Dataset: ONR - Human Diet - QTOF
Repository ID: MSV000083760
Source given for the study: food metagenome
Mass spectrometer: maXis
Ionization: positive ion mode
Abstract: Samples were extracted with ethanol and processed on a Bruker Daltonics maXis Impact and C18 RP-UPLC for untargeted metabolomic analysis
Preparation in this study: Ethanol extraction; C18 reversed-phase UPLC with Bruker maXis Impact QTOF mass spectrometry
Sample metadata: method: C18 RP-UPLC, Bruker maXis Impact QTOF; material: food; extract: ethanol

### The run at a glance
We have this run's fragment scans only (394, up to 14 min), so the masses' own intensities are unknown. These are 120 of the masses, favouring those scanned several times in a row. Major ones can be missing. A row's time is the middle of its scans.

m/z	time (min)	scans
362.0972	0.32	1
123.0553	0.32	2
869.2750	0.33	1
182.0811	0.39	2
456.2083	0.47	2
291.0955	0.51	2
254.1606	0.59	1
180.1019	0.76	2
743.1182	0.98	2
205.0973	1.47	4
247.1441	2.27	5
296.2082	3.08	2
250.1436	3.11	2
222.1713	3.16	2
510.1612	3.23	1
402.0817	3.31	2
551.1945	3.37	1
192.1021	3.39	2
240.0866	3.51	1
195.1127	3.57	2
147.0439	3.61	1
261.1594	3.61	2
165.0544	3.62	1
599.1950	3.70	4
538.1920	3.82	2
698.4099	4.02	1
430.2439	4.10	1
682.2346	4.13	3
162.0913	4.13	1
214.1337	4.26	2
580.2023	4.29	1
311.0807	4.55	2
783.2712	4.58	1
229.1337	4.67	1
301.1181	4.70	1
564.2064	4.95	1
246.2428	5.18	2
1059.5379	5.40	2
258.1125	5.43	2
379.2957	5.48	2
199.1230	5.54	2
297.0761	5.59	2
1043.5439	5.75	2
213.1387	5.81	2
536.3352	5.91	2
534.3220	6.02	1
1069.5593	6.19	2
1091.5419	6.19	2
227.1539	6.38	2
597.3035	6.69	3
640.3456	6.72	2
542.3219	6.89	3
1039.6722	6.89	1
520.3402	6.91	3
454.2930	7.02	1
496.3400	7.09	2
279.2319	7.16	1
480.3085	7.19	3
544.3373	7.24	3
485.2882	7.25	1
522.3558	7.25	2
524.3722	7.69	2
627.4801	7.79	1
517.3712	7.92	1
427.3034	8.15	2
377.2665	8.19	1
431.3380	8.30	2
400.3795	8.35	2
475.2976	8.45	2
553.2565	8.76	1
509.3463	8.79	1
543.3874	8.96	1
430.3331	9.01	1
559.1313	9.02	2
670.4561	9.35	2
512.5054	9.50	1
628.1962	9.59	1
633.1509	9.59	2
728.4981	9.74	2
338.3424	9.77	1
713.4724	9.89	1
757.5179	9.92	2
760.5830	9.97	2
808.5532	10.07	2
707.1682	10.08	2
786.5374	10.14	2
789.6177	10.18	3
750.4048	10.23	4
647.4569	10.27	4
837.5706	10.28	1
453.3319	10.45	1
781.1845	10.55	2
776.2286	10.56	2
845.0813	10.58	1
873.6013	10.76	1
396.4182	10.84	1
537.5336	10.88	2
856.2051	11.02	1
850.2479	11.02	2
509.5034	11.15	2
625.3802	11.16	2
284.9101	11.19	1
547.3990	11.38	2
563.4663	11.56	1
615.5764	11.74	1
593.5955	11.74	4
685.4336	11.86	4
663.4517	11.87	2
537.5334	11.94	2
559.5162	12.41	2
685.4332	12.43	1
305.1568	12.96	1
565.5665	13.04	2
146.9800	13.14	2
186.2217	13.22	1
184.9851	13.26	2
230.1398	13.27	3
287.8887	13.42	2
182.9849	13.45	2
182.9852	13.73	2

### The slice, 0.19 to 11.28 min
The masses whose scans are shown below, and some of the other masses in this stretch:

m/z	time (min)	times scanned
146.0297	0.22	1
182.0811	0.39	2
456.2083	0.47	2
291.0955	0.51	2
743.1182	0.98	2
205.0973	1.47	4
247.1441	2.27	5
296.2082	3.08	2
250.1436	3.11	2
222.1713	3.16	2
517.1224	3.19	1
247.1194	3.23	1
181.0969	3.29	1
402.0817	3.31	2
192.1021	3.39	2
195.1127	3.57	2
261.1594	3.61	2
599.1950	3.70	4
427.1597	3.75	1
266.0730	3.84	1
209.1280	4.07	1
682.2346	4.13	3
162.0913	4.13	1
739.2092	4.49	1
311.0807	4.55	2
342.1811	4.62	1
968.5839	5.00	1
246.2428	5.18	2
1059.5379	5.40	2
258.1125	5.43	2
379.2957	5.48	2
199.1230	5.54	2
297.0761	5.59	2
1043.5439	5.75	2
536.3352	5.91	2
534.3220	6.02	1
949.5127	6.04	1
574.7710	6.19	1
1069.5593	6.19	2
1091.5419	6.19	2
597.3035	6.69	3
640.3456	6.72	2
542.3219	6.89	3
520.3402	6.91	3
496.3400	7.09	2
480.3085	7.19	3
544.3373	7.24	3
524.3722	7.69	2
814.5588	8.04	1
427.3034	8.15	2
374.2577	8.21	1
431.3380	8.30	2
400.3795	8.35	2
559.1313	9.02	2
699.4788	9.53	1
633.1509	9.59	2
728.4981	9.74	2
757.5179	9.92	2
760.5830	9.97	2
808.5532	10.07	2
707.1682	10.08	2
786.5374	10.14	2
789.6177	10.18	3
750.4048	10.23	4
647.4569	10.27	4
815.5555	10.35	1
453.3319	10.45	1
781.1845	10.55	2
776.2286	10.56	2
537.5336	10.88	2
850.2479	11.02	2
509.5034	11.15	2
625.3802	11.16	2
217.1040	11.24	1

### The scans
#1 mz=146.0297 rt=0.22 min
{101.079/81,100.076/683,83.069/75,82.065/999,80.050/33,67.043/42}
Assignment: No annotation.

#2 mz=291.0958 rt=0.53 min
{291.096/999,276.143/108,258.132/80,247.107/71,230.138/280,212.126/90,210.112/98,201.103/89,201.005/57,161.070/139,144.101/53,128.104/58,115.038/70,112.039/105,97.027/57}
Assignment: Neutral losses: CO2 to 247.107. By mass alone: 112.039 C5H6NO2+.

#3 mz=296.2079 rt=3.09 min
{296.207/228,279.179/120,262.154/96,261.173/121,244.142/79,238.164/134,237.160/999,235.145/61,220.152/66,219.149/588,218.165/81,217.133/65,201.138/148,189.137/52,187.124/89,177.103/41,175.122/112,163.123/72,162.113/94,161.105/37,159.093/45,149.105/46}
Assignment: Ion formula probably C14H26N5O2+.

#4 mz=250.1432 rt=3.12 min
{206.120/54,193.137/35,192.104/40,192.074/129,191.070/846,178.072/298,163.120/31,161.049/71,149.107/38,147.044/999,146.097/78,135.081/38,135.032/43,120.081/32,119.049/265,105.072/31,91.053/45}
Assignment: Neutral losses: C3H9N to 191.070. Tentatively 4-Coumaroylcholine, C[N+](C)(C)CCOC(=O)C=Cc1ccc(O)cc1 (C14H20NO3, [M]+).
Chance of each structure for C14H20NO3 [M]+: 4-Coumaroylcholine, C[N+](C)(C)CCOC(=O)C=Cc1ccc(O)cc1 60% | none of these 40%

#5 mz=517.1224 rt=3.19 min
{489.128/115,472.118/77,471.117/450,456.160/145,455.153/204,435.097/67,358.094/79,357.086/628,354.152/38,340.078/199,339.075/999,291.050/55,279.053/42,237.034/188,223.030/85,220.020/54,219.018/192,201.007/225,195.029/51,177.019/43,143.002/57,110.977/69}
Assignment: Neutral losses: CO to 489.128, CH2O2 to 471.117.

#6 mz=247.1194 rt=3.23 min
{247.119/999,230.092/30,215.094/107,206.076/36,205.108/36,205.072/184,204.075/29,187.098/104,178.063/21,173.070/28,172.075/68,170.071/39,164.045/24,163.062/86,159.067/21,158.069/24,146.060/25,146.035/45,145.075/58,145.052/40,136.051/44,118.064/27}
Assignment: Neutral losses: CH4O to 215.094, C2H2O to 205.108, C3H6 to 205.072, C2H4O2 to 187.098. Assigned ions: 205.072 C9H9N4O2+, 187.098 C10H11N4+, 163.062 C7H7N4O+. Ion C12H15N4O2+, likely [M+H]+ of C12H14N4O2; structure open.

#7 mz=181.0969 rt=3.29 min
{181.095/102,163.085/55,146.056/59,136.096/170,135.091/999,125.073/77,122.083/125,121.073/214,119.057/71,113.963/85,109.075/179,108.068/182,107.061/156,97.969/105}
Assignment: Neutral losses: CH2O2 to 135.091. Ion formula probably C9H13N2O2+. This spectrum alone may not be enough to confirm it.

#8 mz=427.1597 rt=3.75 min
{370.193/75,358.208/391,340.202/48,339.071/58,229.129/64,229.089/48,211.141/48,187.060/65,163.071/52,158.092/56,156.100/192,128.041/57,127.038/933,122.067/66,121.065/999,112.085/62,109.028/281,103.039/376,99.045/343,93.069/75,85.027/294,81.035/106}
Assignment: By mass alone: 121.065 C8H9O+, 103.039 C4H7O3+, 93.069 C7H9+.

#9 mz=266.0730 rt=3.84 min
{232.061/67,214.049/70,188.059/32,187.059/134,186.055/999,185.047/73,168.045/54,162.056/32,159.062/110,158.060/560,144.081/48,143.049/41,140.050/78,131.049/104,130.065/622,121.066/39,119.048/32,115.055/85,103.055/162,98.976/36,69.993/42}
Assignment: No annotation.

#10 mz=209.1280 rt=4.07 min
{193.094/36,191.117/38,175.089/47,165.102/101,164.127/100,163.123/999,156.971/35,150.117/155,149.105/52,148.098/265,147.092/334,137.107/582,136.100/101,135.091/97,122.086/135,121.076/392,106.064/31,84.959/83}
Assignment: Neutral losses: CH2O2 to 163.123. Ion formula probably C11H17N2O2+. This scan alone may not settle the call.

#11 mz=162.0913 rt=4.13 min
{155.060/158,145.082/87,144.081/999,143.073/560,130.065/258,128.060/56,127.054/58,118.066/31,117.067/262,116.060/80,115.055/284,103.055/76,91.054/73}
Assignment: Neutral losses: H2O to 144.081, CH4O to 130.065. [M+H]+ of C10H11NO, probably Indole-3-ethanol, OCCc1c[nH]c2ccccc12.
Chance of each structure for C10H11NO [M+H]+: Indole-3-ethanol, OCCc1c[nH]c2ccccc12 77% | none of these 23%

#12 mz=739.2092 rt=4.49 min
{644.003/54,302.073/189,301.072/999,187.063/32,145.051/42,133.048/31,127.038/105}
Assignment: Tentatively COc1cc(O)c2c(=O)c(OC3OC(COC(=O)CC(C)(O)CC(=O)O)C(O)C(O)C3OC3OCC(O)(CO)C3O)c(-c3ccc(O)cc3)oc2c1 or a related isomer (C33H38O19, [M+H]+).

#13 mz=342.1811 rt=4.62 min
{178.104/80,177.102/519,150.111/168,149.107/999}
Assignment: Assigned product ions: 177.102 C10H13N2O+, 149.107 C9H13N2+. Ion formula probably C19H24N3O3+.

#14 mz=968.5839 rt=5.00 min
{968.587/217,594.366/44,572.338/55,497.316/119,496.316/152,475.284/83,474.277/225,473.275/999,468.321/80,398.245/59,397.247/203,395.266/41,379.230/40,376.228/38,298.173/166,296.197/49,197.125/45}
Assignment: Assigned product ions: 468.321 C28H42N3O3+, 398.245 C23H32N3O3+, 379.230 C14H31N6O6+, 298.173 C10H20N9O2+, 296.197 C15H26N3O3+. Tentatively CC(C)CC(NC(=O)C(Cc1ccccc1)NC(=O)C1CCCN1C(=O)C1CCCN1C(=O)C(NC(=O)C(NC(=O)C(NC(=O)C1CCCN1C(=O)C(N)C(C)O)C(C)C)C(C)C)C(C)C)C(=O)O or a related isomer (C49H77N9O11, [M+H]+). Class: Polypeptides.
Chance of each structure for C49H77N9O11 [M+H]+: CC(C)CC(NC(=O)C(Cc1ccccc1)NC(=O)C1CCCN1C(=O)C1CCCN1C(=O)C(NC(=O)C(NC(=O)C(NC(=O)C1CCCN1C(=O)C(N)C(C)O)C(C)C)C(C)C)C(C)C)C(=O)O 38% | none of these 62%

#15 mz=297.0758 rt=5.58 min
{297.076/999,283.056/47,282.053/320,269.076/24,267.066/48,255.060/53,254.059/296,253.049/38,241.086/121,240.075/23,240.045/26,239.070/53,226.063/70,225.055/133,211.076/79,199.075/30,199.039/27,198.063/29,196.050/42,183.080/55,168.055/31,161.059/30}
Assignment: Neutral losses: CH2O to 267.066, C3H2O3 to 211.076. Ion formula C17H13O5+; adduct and structure open. Class: Isoflavonoids.

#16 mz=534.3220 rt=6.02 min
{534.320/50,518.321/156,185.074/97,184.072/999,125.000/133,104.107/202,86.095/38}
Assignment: Likely the lipid PC 18:2 (C26H48NO8P, [M+H]+).

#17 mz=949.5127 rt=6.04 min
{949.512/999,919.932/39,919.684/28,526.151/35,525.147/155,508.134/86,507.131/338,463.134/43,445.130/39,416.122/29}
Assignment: Assigned ions: 507.131 C18H28NaO15+, 463.134 C33H19O3+, 445.130 C26H21O7+. Tentatively CC1OC(OC2C(OC3C(OC4CCC5(C)C(CCC6(C)C5CC=C5C7CC(C)(C)CC(O)C7(C)CCC56C)C4(C)C)OC(C(=O)O)C(O)C3O)OC(CO)C(O)C2O)C(O)C(O)C1O or a related isomer (C48H78O17, [M+Na]+).

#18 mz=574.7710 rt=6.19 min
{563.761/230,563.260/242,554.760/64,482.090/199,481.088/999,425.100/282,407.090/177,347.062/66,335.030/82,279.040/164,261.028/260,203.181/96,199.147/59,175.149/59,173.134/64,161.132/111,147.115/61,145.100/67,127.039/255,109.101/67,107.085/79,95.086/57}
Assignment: By mass alone: 161.132 C12H17+, 127.039 C6H7O3+, 109.101 C8H13+, 95.086 C7H11+.

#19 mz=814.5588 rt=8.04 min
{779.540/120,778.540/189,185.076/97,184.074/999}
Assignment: Neutral losses: 2 H2O to 778.540. Assigned ions: 778.540 C44H77NO8P+, 184.074 C5H15NO4P+. Ion C44H81NO10P+, likely [M+H]+ of C44H80NO10P; structure open.
Chance of each structure: p-isopgf2-pc, CCCCCCCCCCCCCCCC(=O)OCC(COP(=O)([O-])OCC[N+](C)(C)C)OC(=O)CCCC=CCC1C(O)CC(O)C1C=CC(O)CCCCC as [M+H-H2O]+ 11% | CCC=CCC(O)C=CC1C2CC(OO2)C1CC=CCCCC(=O)OC(COCCCCCCCCCCCCCCCC)COP(=O)([O-])OCC[N+](C)(C)C as [M+H]+ 5% | CCCCCCCCCCCCCCC=COCC(COP(=O)([O-])OCC[N+](C)(C)C)OC(=O)CCCC=CCC1C(=O)CC(O)C1C=CC(O)CCCCC as [M+H]+ 5% | CCCCCCCCCCCCCCC=COCC(COP(=O)([O-])OCC[N+](C)(C)C)OC(=O)CCCC=CCC1C(O)CC(=O)C1C=CC(O)CCCCC as [M+H]+ 5% | none of these 74%

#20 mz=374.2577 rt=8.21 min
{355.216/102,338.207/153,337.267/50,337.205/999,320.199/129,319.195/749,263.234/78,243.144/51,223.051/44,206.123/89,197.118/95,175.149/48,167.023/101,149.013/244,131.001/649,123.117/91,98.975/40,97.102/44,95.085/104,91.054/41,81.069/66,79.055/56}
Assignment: By mass alone: 123.117 C9H15+, 95.085 C7H11+, 81.069 C6H9+.

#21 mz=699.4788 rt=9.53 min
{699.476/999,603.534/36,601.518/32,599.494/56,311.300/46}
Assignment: Ion formula probably C39H70O8P+. The selected precursor is its M+2 isotope peak.

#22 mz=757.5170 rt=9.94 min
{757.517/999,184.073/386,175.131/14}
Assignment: Ion formula probably C41H75NO9P+. The selected precursor is its M+1 isotope peak.

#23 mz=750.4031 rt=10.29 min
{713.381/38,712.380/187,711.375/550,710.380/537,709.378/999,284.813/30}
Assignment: No confident match or formula.

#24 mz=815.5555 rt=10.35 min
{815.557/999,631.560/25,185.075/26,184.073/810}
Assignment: Ion formula probably C43H80N2O10P+. This scan alone may not settle the call.
Chance of each structure for C43H79N2O10P [M+H]+: SM(d18:2(4E,14Z)/TXB2), CCCC=CCCCCCCCCC=CC(O)C(COP(=O)([O-])OCC[N+](C)(C)C)NC(=O)CCCC=CCC1C(O)CC(O)OC1C=CC(O)CCCCC 8% | CCCC=CCCCCCCCCC=CC(O)C(COP(=O)([O-])OCC[N+](C)(C)C)NC(=O)CCCCC(=O)CC1C(O)CC(O)C1C=CC(O)CCCCC 4% | none of these 88%

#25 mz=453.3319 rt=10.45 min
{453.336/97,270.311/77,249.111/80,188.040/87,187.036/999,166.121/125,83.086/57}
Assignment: Ion formula probably C28H46NaO3+.
Chance of each structure for C28H46O3 [M+Na]+: Cc1c(O)cc2c(c1C=O)OC(C)(CCCC(C)CCCC(C)CCCC(C)C)CC2 11% | Cc1cc(O)c(C=O)c2c1OC(C)(CCCC(C)CCCC(C)CCCC(C)C)CC2 10% | CC(=O)c1c(O)ccc2c1OC(C)(CCCC(C)CCCC(C)CCCC(C)C)CC2 6% | CC(=O)c1cc2c(cc1O)OC(C)(CCCC(C)CCCC(C)CCCC(C)C)CC2 4% | none of these 69%

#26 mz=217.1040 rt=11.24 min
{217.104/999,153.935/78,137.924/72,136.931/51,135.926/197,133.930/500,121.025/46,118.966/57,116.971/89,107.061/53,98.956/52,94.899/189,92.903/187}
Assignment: Reads as inorganic or metal-containing ion.

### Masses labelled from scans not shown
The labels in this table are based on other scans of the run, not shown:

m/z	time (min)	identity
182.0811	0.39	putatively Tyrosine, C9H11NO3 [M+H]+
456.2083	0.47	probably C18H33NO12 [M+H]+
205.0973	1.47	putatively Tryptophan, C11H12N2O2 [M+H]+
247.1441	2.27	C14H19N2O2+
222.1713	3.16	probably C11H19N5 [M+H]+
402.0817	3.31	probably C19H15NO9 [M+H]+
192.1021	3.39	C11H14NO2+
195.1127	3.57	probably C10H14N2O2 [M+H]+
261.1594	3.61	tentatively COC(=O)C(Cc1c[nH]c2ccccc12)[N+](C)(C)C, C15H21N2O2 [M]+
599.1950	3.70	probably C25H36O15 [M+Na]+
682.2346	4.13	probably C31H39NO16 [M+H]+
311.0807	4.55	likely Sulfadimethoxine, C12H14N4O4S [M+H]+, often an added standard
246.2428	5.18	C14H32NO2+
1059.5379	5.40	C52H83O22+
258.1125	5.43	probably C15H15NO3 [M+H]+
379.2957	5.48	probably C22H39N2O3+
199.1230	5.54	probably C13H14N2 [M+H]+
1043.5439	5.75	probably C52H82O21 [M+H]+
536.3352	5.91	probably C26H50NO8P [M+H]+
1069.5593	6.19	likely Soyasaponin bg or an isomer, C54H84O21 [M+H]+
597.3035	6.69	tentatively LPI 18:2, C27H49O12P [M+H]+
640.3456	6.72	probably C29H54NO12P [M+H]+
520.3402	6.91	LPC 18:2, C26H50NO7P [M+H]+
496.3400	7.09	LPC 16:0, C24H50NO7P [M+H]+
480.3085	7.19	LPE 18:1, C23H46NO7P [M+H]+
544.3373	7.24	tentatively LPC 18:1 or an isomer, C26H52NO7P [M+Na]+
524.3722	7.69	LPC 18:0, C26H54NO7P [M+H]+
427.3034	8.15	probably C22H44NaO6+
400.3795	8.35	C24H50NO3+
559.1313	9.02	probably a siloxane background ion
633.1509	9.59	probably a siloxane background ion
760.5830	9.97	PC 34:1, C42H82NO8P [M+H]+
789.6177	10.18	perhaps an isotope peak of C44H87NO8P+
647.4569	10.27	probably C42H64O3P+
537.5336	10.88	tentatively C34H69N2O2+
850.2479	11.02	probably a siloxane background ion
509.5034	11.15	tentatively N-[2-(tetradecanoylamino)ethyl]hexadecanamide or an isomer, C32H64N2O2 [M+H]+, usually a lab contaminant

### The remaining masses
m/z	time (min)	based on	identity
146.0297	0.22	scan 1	unknown
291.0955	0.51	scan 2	unknown
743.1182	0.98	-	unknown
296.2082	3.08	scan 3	tentatively C14H26N5O2+
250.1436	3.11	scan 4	tentatively 4-Coumaroylcholine, C14H20NO3 [M]+
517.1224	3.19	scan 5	unknown
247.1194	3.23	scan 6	probably C12H14N4O2 [M+H]+
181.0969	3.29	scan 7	tentatively C9H13N2O2+
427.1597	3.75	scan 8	unknown
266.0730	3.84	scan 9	unknown
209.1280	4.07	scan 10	tentatively C11H17N2O2+
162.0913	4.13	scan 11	likely Indole-3-ethanol, C10H11NO [M+H]+
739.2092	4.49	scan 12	tentatively COc1cc(O)c2c(=O)c(OC3OC(COC(=O)CC(C)(O)CC(=O)O)C(O)C(O)C3OC3OCC(O)(CO)C3O)c(-c3ccc(O)cc3)oc2c1 or an isomer, C33H38O19 [M+H]+
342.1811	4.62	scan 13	tentatively C19H24N3O3+
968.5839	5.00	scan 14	tentatively CC(C)CC(NC(=O)C(Cc1ccccc1)NC(=O)C1CCCN1C(=O)C1CCCN1C(=O)C(NC(=O)C(NC(=O)C(NC(=O)C1CCCN1C(=O)C(N)C(C)O)C(C)C)C(C)C)C(C)C)C(=O)O or an isomer, C49H77N9O11 [M+H]+
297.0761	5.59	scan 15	C17H13O5+
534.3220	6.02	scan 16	likely PC 18:2, C26H48NO8P [M+H]+
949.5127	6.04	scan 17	tentatively CC1OC(OC2C(OC3C(OC4CCC5(C)C(CCC6(C)C5CC=C5C7CC(C)(C)CC(O)C7(C)CCC56C)C4(C)C)OC(C(=O)O)C(O)C3O)OC(CO)C(O)C2O)C(O)C(O)C1O or an isomer, C48H78O17 [M+Na]+
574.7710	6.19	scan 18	unknown
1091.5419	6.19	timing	probably [M+Na]+ of the molecule that gives 1069.5593 (likely Soyasaponin bg or an isomer)
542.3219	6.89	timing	probably [M+Na]+ of the molecule that gives 520.3402 (LPC 18:2)
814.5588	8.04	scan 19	probably C44H80NO10P [M+H]+
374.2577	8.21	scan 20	unknown
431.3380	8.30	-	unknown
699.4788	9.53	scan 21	perhaps an isotope peak of C39H70O8P+
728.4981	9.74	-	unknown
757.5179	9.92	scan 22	perhaps an isotope peak of C41H75NO9P+
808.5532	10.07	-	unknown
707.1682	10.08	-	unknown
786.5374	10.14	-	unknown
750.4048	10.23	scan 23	unknown
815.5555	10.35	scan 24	tentatively C43H80N2O10P+
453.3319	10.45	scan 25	tentatively C28H46NaO3+
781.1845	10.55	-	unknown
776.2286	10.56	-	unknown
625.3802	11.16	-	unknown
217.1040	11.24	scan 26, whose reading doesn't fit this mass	unknown

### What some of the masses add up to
- At 6.19 min, 2 masses probably come from one molecule, likely Soyasaponin bg or an isomer (C54H84O21): 1069.5593 [M+H]+ and 1091.5419 [M+Na]+.
- At 6.91 min, 2 masses probably come from one molecule, LPC 18:2 (C26H50NO7P): 520.3402 [M+H]+ and 542.3219 [M+Na]+.